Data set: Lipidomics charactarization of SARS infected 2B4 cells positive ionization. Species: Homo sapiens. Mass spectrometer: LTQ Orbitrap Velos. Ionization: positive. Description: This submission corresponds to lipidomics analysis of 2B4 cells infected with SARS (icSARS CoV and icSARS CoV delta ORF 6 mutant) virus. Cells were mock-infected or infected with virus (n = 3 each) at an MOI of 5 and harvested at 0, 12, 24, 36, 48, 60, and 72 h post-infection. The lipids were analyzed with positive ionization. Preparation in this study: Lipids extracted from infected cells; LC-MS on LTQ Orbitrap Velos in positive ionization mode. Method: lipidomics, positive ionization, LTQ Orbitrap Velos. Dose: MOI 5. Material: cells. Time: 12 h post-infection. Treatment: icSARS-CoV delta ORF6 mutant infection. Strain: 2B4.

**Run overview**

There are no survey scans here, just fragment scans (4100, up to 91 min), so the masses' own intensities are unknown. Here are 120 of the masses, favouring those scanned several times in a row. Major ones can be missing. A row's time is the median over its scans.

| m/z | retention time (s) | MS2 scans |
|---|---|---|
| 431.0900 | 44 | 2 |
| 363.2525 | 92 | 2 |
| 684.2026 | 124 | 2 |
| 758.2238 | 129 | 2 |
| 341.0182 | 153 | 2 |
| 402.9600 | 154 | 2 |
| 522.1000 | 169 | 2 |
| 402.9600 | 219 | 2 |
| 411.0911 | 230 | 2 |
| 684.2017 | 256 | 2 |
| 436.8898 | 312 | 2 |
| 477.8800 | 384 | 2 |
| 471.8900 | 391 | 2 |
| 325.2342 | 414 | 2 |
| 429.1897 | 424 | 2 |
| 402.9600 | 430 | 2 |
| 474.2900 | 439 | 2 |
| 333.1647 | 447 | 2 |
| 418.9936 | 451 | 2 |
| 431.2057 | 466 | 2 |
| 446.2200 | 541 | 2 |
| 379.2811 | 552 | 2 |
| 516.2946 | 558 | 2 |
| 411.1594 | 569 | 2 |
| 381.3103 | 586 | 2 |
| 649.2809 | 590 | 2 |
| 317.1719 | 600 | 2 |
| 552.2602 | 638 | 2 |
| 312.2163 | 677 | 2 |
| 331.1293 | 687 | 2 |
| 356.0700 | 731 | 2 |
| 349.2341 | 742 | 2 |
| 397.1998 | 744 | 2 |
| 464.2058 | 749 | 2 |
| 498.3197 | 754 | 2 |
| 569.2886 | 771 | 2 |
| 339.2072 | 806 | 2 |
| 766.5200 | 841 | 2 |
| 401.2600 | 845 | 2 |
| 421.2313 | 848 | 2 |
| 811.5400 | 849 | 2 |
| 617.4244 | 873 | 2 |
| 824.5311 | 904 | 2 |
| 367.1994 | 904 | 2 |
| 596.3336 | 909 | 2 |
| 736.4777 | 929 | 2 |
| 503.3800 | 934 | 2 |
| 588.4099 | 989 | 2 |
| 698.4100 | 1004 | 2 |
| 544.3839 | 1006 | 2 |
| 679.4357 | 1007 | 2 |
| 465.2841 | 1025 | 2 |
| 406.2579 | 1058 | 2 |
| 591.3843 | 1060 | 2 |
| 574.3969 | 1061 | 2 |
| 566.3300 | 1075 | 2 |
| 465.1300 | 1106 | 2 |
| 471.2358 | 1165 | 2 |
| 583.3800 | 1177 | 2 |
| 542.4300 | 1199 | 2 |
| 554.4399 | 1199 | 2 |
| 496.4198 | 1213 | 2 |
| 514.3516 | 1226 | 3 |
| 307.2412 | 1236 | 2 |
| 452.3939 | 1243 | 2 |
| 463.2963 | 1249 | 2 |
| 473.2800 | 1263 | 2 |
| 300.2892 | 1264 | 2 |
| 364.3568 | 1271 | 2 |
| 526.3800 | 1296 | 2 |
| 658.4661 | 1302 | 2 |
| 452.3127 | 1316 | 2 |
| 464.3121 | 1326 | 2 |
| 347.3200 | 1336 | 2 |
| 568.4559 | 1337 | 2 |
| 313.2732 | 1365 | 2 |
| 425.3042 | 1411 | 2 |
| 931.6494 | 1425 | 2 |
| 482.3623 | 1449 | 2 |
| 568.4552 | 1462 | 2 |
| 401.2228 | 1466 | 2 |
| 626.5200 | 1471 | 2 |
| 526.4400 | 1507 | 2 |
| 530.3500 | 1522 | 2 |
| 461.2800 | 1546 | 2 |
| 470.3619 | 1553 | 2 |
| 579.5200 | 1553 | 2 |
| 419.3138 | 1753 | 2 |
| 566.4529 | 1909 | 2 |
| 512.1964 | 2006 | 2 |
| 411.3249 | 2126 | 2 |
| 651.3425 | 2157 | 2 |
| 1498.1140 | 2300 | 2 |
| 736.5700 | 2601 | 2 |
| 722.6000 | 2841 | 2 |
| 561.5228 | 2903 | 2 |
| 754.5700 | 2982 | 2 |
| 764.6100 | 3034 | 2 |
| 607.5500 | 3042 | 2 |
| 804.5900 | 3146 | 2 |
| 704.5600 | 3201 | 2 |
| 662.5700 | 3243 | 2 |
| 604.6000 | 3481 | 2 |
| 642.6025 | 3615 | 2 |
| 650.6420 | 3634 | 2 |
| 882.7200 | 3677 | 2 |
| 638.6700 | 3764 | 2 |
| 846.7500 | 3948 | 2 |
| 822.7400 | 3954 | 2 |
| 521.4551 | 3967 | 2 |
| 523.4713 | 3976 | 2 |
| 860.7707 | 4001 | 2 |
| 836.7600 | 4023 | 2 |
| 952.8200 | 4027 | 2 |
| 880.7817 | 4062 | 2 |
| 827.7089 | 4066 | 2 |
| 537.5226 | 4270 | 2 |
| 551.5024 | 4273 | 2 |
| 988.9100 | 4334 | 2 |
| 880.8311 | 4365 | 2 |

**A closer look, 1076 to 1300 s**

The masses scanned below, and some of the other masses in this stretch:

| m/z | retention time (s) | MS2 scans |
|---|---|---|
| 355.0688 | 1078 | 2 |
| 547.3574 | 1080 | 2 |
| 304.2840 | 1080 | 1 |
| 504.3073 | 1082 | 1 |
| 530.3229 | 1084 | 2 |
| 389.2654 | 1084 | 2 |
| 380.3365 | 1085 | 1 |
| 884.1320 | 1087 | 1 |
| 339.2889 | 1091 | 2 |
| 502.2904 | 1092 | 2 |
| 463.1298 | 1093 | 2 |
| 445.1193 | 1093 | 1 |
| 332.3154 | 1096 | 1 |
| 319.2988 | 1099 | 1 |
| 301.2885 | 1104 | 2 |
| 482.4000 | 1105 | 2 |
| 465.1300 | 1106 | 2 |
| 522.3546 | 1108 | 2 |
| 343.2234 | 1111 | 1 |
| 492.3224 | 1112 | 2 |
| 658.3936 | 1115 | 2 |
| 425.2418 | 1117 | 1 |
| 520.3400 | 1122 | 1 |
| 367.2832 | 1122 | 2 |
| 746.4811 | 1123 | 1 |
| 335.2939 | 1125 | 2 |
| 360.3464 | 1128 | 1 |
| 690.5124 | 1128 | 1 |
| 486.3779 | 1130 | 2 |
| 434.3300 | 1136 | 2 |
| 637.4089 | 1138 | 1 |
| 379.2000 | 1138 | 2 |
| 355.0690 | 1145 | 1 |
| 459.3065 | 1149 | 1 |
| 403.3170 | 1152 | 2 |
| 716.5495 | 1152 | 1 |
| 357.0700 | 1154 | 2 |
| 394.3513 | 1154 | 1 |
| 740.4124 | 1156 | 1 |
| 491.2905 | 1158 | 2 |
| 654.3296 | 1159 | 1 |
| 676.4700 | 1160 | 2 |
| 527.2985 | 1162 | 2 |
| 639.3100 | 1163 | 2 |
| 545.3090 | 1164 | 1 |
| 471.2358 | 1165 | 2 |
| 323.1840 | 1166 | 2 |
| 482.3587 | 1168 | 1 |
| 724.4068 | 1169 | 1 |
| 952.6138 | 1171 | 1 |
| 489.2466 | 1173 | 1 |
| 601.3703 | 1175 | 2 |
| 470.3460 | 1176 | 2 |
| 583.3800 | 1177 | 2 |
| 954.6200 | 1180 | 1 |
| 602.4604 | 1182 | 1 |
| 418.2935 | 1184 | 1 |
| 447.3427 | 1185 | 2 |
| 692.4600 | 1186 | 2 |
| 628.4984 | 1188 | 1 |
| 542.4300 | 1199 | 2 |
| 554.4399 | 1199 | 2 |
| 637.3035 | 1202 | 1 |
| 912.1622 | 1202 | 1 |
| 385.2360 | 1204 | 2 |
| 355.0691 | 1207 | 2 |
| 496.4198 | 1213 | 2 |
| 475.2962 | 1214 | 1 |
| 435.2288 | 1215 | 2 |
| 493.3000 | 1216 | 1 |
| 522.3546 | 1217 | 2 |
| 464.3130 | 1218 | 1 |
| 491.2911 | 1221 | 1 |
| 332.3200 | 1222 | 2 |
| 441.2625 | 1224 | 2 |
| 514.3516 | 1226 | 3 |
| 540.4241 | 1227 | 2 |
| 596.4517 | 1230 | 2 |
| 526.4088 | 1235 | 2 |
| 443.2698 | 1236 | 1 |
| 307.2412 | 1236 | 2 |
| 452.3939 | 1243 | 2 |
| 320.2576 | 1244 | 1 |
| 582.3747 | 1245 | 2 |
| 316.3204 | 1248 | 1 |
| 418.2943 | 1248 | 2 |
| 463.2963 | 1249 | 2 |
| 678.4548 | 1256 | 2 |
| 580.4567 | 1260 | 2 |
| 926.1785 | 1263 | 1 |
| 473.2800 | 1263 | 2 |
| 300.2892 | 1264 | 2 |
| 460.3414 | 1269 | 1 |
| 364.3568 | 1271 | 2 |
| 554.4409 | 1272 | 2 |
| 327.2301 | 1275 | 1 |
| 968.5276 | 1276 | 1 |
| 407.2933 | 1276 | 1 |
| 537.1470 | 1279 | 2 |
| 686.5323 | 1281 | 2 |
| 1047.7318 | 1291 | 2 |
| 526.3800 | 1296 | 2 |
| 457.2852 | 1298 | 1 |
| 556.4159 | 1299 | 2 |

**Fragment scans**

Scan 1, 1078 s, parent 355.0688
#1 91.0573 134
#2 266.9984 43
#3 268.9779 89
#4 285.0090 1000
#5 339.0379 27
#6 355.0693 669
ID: Likely siloxane background ion. (p = 0.95)

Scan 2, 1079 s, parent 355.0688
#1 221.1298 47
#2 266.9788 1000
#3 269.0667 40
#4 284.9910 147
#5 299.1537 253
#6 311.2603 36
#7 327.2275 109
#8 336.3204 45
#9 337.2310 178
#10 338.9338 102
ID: Likely siloxane background ion. This scan alone may not settle the call. (p = 0.93)

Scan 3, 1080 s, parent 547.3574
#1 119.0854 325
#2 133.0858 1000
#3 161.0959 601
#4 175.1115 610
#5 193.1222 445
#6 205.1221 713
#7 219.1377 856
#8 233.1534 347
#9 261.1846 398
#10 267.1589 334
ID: By mass alone: 133.0858 C6H13O3+, 119.0854 C9H11+. Tentative formulas, best first: C27H51N2O9+ 0.33.

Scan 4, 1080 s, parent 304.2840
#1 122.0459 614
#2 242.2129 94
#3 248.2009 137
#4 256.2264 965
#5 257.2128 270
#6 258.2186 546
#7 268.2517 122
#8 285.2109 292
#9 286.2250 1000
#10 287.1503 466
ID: Tentative composition C17H38NO3+. Some main peaks are unassigned, so the spectrum may be mixed.

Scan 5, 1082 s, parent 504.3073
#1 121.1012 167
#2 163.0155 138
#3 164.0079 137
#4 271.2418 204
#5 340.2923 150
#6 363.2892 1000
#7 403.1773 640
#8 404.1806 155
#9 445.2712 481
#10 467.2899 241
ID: Tentative composition C25H47NO7P+. This scan alone may not settle the call. (p = 0.73).
Peaks:
445.2712 = C23H42O6P+ (C2H5NO lost)
363.2892 = C23H39O3+
271.2418 = C20H31+
163.0155 = C5H8O4P+
121.1012 = C9H13+

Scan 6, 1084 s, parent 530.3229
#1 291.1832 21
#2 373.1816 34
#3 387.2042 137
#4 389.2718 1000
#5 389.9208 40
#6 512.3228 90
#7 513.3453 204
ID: Ion formula C27H49NO7P+; adduct and structure open. This scan alone may not settle the call.

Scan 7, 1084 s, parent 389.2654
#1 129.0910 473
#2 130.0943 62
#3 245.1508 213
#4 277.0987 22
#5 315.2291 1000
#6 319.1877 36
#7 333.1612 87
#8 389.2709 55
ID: By mass alone: 129.0910 C7H13O2+. Tentative formulas, best first: C22H38NaO4+ 0.15.

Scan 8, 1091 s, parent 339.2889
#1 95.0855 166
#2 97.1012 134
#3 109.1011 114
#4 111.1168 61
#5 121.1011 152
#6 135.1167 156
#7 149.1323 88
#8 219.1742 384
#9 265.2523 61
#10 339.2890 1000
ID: Ion formula C21H39O3+; adduct and structure open. (p = 1.00).
Peaks:
339.2890 = C21H39O3+ precursor
265.2523 = C18H33O+ (C3H6O2 lost)
149.1323 = C11H17+
135.1167 = C10H15+
121.1011 = C9H13+
111.1168 = C8H15+
109.1011 = C8H13+
97.1012 = C7H13+
95.0855 = C7H11+

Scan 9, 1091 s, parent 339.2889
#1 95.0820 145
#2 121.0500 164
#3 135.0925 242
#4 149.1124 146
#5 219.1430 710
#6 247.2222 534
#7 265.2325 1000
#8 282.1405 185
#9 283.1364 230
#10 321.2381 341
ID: Tentative composition C21H39O3+. This scan alone may not settle the call. Some main peaks are unassigned, so the spectrum may be mixed.

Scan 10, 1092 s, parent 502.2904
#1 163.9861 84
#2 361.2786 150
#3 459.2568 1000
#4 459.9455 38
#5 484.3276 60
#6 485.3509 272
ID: Tentative composition C23H46NNaO7P+. This scan alone may not settle the call. Some main peaks are unassigned, so the spectrum may be mixed.

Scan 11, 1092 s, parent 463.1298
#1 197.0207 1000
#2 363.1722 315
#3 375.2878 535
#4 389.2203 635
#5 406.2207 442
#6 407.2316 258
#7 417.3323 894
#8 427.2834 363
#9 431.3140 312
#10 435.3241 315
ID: Unassigned.

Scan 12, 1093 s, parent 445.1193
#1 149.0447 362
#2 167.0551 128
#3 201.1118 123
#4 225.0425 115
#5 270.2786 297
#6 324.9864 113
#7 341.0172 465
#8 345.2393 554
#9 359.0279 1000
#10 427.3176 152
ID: Likely siloxane background ion. (p = 0.95)

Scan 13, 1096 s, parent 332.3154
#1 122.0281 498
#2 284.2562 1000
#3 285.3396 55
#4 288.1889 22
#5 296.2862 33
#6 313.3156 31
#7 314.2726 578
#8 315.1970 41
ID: Tentative composition C19H42NO3+. This scan alone may not settle the call.

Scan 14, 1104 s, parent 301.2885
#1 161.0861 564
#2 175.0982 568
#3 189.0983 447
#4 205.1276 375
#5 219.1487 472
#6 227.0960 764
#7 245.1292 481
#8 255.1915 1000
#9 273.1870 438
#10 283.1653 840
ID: Ion formula C22H37+; adduct and structure open. This scan alone may not settle the call. Some main peaks are unassigned, so the spectrum may be mixed.

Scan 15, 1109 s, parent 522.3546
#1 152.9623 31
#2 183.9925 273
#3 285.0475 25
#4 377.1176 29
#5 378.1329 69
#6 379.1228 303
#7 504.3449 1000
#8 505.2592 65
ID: Tentative composition C26H53NO7P+. (p = 0.55).
Peaks:
504.3449 = C26H51NO6P+ (H2O lost)
183.9925 = C7H5O4P+•

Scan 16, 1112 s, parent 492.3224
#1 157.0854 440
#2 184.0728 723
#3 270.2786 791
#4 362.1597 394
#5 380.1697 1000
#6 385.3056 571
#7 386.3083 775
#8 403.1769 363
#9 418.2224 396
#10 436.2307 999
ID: Tentative composition C28H47NO4P+. This ion alone may not settle the call.

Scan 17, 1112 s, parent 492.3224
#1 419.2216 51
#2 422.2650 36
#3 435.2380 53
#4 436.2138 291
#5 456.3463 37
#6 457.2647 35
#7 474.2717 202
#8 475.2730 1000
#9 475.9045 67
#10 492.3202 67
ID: Tentative composition C28H47NO4P+. This ion alone may not settle the call. Some main peaks are unassigned, so the spectrum may be mixed.

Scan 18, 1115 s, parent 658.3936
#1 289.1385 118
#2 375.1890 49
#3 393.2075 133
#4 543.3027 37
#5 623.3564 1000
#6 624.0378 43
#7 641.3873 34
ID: Likely formula C37H52O9 ([M+NH4]+, ion C37H56NO9+). This scan alone may not settle the call. (p = 0.86).
Peaks:
623.3564 = C37H51O8+ (H2O + NH3 lost)
393.2075 = C25H29O4+

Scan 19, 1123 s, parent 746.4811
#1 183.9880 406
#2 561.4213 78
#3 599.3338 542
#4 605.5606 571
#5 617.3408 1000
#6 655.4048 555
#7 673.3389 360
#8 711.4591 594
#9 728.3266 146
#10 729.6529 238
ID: Tentative composition C42H68NO10+. Some main peaks are unassigned, so the spectrum may be mixed.

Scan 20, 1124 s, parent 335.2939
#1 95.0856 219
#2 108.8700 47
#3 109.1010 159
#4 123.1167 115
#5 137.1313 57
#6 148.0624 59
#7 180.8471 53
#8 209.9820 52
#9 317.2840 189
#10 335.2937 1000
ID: A weak lead: FA 22:3, C22H38O2, [M+H]+. (p = 0.55).
Peaks:
335.2937 = C22H39O2+ precursor
317.2840 = C22H37O+ (H2O lost)
123.1167 = C9H15+
109.1010 = C8H13+
95.0856 = C7H11+

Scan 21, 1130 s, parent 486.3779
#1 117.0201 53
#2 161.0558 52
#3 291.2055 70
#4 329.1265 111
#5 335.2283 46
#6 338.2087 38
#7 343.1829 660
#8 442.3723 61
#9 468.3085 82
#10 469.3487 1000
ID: Tentative composition C27H52NO6+. This scan alone may not settle the call.

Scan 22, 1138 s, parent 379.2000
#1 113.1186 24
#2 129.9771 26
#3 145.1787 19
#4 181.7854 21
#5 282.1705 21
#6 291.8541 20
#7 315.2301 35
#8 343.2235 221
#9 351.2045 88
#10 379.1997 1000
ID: Tentative composition C20H33ClNaO3+. (p = 0.57).
Peaks:
379.1997 = C20H33ClNaO3+ precursor
351.2045 = C19H33ClNaO2+ (CO lost)
343.2235 = C20H32NaO3+ (HCl lost)
315.2301 = C19H32NaO2+ (CHClO lost)

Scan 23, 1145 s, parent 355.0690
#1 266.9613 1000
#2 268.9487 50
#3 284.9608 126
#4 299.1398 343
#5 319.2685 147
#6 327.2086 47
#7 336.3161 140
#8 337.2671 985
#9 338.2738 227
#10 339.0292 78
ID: Likely siloxane background ion. This scan alone may not settle the call. (p = 0.93)

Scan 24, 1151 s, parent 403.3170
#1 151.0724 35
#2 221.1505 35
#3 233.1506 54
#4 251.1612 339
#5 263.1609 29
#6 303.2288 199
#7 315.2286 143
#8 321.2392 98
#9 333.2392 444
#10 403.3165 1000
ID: Tentative formulas, best first: C21H43N2O5+ 0.40; C24H44NaO3+ 0.09.

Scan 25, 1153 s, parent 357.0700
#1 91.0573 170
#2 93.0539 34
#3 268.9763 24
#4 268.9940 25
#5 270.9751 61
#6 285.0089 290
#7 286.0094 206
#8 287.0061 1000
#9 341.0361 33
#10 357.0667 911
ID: Tentative formulas, best first: C18H14FN2O3S+ 0.12.

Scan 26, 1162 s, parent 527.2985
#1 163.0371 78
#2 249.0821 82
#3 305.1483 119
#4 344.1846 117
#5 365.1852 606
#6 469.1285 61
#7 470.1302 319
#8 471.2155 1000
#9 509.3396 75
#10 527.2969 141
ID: Tentative composition C31H43O7+. This scan alone may not settle the call. Some main peaks are unassigned, so the spectrum may be mixed.

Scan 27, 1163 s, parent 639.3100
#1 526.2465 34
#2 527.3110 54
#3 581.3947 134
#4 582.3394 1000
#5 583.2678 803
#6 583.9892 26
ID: Tentative formulas, best first: C31H52KO11+ 0.11.

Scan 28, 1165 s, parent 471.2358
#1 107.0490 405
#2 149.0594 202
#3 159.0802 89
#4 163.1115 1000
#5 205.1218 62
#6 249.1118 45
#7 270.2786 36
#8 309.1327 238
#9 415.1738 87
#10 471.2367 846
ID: Likely formula C27H34O7 ([M+H]+, ion C27H35O7+). (p = 0.76).
Peaks:
471.2367 = C27H35O7+ precursor
415.1738 = C23H27O7+ (C4H8 lost)
309.1327 = C16H21O6+
249.1118 = C14H17O4+
205.1218 = C13H17O2+
163.1115 = C11H15O+
159.0802 = C11H11O+
149.0594 = C9H9O2+
107.0490 = C7H7O+
Structure candidates for C27H34O7 [M+H]+, most likely first:
CC(C)(C)c1cc(CCC(=O)OCC2(COC(=O)CCc3ccc(O)cc3)COC2)ccc1O (in silico) (17%)
other (83%)

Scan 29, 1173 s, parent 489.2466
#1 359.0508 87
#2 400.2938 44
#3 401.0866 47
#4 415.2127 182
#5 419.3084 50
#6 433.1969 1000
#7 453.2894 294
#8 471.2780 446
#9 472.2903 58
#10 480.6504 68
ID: Tentative composition C27H37O8+. This ion alone may not settle the call.

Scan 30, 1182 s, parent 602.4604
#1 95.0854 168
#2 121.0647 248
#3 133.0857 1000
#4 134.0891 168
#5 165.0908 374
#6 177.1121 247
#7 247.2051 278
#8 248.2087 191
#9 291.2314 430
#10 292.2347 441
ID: Likely formula C33H60O8 ([M+NH4]+, ion C33H64NO8+). (p = 0.89).
Peaks:
291.2314 = C19H31O2+
247.2051 = C17H27O+
165.0908 = C10H13O2+
121.0647 = C8H9O+
95.0854 = C7H11+

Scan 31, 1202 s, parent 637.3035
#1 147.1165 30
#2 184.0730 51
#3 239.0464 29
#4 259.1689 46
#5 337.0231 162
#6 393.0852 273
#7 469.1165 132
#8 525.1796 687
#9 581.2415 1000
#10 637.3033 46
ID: [M+H]+ of C33H50O8P2; best candidate, uncertain: CC(C)(C)c1ccc(OP2(=O)OCC3(CO2)COP(=O)(Oc2ccc(C(C)(C)C)cc2C(C)(C)C)OC3)c(C(C)(C)C)c1. This scan alone may not settle the call. (p = 0.60).
Peaks:
637.3033 = C33H51O8P2+ precursor
581.2415 = C29H43O8P2+ (C4H8 lost)
525.1796 = C25H35O8P2+
469.1165 = C21H27O8P2+
393.0852 = C15H23O8P2+
337.0231 = C11H15O8P2+
259.1689 = C17H23O2+
Structure candidates for C33H50O8P2 [M+H]+, most likely first:
CC(C)(C)c1ccc(OP2(=O)OCC3(CO2)COP(=O)(Oc2ccc(C(C)(C)C)cc2C(C)(C)C)OC3)c(C(C)(C)C)c1 (60%)
other (40%)

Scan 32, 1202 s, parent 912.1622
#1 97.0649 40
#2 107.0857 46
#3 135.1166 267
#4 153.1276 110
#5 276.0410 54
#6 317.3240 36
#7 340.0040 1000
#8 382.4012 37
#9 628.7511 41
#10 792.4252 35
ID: Tentatively 3-Hydroxy-3-methylglutaryl-CoA, CC(O)(CC(=O)O)CC(=O)SCCNC(=O)CCNC(=O)C(O)C(C)(C)COP(=O)(O)OP(=O)(O)OCC1OC(n2cnc3c(N)ncnc32)C(O)C1OP(=O)(O)O or a related isomer (C27H44N7O20P3S, [M+H]+). (p = 0.52).
Peaks:
153.1276 = C10H17O+
135.1166 = C10H15+
107.0857 = C8H11+
97.0649 = C6H9O+
Structure candidates for C27H44N7O20P3S [M+H]+, most likely first:
3-Hydroxy-3-methylglutaryl-CoA, CC(O)(CC(=O)O)CC(=O)SCCNC(=O)CCNC(=O)C(O)C(C)(C)COP(=O)(O)OP(=O)(O)OCC1OC(n2cnc3c(N)ncnc32)C(O)C1OP(=O)(O)O (37%)
other (63%)

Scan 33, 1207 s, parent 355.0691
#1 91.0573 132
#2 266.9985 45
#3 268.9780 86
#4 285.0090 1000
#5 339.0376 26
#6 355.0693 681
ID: Likely siloxane background ion. (p = 0.95)

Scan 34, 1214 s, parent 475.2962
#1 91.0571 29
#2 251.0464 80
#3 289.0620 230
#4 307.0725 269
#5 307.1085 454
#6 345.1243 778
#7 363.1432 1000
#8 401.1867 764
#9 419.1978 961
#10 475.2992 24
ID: Tentative composition C28H44O4P+. Some main peaks are unassigned, so the spectrum may be mixed.

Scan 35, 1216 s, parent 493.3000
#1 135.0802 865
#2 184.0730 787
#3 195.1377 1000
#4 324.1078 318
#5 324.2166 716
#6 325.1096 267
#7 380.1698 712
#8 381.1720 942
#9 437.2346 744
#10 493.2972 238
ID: No annotation.

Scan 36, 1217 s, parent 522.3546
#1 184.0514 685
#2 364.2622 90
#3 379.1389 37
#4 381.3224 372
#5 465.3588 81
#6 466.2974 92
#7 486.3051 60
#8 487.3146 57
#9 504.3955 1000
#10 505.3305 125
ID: Ion formula C26H53NO7P+; adduct and structure open. This scan alone may not settle the call. (p = 0.98).
Peaks:
505.3305 = C26H50O7P+ (NH3 lost)
364.2622 = C18H39NO4P+

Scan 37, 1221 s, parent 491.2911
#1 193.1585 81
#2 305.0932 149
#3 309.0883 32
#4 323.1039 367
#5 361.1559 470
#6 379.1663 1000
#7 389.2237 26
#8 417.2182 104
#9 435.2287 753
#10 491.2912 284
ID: Likely formula C28H43O5P ([M+H]+, ion C28H44O5P+). (p = 0.85).
Peaks:
491.2912 = C28H44O5P+ precursor
435.2287 = C24H36O5P+ (C4H8 lost)
417.2182 = C24H34O4P+ (C4H10O lost)
379.1663 = C20H28O5P+
361.1559 = C20H26O4P+
323.1039 = C16H20O5P+
305.0932 = C16H18O4P+
193.1585 = C13H21O+

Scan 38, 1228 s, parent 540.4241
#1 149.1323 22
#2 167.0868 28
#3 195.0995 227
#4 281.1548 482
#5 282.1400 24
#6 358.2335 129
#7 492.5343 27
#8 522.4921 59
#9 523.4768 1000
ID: Tentative composition C31H58NO6+. This scan alone may not settle the call. Some main peaks are unassigned, so the spectrum may be mixed.

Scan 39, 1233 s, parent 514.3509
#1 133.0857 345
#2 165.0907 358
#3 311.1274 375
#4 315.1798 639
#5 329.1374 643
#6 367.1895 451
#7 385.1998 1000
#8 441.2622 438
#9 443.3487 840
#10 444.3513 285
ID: Likely formula C31H44O5 ([M+NH4]+, ion C31H48NO5+). (p = 0.77).
Peaks:
441.2622 = C27H37O5+ (C4H11N lost)
385.1998 = C23H29O5+
329.1374 = C19H21O5+
165.0907 = C10H13O2+

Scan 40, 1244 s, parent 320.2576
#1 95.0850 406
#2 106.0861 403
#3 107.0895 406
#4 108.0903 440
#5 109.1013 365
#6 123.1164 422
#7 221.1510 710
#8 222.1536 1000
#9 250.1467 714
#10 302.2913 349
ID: Tentative composition C20H34NO2+.

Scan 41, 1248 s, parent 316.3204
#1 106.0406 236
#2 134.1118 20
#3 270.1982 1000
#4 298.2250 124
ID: Tentative composition C19H42NO2+.

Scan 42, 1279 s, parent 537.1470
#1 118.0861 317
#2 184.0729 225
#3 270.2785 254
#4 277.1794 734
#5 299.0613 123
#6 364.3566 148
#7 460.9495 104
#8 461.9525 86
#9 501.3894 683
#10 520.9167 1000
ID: By mass alone: 118.0861 C5H12NO2+.

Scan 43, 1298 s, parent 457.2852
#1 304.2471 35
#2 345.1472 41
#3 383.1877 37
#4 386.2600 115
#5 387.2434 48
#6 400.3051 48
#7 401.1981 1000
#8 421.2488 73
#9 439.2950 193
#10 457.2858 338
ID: Tentative composition C28H42O3P+. This ion alone may not settle the call. Some main peaks are unassigned, so the spectrum may be mixed.

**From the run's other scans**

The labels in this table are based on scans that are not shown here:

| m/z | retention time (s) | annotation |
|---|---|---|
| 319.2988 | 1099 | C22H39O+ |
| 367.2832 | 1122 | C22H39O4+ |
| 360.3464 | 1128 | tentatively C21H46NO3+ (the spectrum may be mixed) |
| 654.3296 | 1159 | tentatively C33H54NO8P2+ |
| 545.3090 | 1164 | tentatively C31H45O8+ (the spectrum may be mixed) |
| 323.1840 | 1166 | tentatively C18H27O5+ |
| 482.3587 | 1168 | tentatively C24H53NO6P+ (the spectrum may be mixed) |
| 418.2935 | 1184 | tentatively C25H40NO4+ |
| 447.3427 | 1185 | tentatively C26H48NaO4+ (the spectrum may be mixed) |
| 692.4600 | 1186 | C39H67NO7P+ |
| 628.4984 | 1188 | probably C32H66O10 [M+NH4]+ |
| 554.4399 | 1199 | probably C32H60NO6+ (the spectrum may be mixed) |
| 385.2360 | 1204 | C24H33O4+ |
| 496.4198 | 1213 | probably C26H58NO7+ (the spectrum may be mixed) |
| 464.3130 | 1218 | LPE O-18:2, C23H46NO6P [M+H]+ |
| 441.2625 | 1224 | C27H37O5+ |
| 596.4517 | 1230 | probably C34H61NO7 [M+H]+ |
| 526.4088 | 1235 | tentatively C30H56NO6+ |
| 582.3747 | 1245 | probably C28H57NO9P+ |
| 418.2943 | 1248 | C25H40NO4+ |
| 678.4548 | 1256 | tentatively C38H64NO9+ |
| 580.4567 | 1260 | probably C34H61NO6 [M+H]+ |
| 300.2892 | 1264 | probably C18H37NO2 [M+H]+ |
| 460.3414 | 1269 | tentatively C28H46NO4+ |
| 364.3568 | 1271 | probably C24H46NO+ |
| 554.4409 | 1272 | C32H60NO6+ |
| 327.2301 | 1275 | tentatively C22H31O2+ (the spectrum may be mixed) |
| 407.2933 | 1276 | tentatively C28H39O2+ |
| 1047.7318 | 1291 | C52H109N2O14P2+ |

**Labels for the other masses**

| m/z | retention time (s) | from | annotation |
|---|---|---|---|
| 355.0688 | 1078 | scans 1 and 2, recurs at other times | probably a siloxane background ion (perhaps background, or a peak's tail) |
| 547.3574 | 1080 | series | likely a PEG-type polymer or detergent, one of a series with steps of C2H4O |
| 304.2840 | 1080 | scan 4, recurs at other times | tentatively C17H38NO3+ (the spectrum may be mixed) (perhaps background, or a peak's tail) |
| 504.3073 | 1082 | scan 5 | tentatively C25H47NO7P+ |
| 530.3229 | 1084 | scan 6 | probably C27H49NO7P+ |
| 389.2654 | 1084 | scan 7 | unknown |
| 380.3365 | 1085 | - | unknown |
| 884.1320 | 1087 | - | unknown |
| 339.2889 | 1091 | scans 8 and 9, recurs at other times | C21H39O3+ (perhaps background, or a peak's tail) |
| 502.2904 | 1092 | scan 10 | tentatively C23H46NNaO7P+ (the spectrum may be mixed) |
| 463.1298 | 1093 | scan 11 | unknown |
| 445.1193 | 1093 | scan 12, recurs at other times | probably a siloxane background ion (perhaps background, or a peak's tail) |
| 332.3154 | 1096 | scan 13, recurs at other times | tentatively C19H42NO3+ (perhaps background, or a peak's tail) |
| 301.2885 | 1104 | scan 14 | probably C22H37+ (the spectrum may be mixed) |
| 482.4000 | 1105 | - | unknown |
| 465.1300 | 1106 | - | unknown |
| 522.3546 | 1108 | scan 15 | tentatively C26H53NO7P+ |
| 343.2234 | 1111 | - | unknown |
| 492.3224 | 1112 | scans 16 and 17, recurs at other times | tentatively C28H47NO4P+ (perhaps background, or a peak's tail) |
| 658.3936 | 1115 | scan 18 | probably C37H52O9 [M+NH4]+ |
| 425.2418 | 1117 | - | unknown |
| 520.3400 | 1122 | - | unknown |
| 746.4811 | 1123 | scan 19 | tentatively C42H68NO10+ (the spectrum may be mixed) |
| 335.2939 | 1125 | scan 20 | tentatively FA 22:3, C22H38O2 [M+H]+ |
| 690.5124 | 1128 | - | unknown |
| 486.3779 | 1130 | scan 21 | tentatively C27H52NO6+ |
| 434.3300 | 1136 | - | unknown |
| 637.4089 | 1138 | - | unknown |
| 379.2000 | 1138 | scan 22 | tentatively C20H33ClNaO3+ |
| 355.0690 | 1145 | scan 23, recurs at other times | probably a siloxane background ion (perhaps background, or a peak's tail) |
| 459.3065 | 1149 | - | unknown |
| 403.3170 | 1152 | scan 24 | unknown |
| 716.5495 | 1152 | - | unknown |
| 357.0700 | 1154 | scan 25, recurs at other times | unknown (perhaps background, or a peak's tail) |
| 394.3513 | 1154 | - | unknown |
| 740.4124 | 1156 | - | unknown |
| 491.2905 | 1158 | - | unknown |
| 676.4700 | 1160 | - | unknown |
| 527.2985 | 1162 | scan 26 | tentatively C31H43O7+ (the spectrum may be mixed) |
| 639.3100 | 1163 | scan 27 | unknown |
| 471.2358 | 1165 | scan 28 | probably C27H34O7 [M+H]+ |
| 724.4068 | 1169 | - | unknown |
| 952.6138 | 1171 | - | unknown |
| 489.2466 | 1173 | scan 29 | tentatively C27H37O8+ |
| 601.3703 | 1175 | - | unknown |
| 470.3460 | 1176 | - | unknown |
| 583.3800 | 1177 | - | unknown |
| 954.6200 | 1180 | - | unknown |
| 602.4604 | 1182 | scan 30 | probably C33H60O8 [M+NH4]+ |
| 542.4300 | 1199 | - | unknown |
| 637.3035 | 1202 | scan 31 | tentatively CC(C)(C)c1ccc(OP2(=O)OCC3(CO2)COP(=O)(Oc2ccc(C(C)(C)C)cc2C(C)(C)C)OC3)c(C(C)(C)C)c1, C33H50O8P2 [M+H]+, usually a lab contaminant |
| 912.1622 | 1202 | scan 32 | tentatively 3-Hydroxy-3-methylglutaryl-CoA or an isomer, C27H44N7O20P3S [M+H]+ |
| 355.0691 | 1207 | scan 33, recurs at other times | probably a siloxane background ion (perhaps background, or a peak's tail) |
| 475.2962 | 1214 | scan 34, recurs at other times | tentatively C28H44O4P+ (the spectrum may be mixed) (perhaps background, or a peak's tail) |
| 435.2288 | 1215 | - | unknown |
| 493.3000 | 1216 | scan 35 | unknown |
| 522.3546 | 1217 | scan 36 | probably C26H53NO7P+ |
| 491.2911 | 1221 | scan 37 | probably C28H43O5P [M+H]+ |
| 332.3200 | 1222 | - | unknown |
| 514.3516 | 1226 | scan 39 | probably C31H44O5 [M+NH4]+ |
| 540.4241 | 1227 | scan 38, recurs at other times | tentatively C31H58NO6+ (the spectrum may be mixed) (perhaps background, or a peak's tail) |
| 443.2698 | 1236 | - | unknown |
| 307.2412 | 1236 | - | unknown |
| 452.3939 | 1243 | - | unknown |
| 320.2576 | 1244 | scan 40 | tentatively C20H34NO2+ |
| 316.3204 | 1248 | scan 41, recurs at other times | tentatively C19H42NO2+ (perhaps background, or a peak's tail) |
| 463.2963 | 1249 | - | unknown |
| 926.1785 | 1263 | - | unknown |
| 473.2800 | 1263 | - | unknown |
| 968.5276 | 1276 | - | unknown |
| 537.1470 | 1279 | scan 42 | unknown |
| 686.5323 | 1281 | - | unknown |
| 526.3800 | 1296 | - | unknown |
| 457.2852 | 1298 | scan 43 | tentatively C28H42O3P+ (the spectrum may be mixed) |
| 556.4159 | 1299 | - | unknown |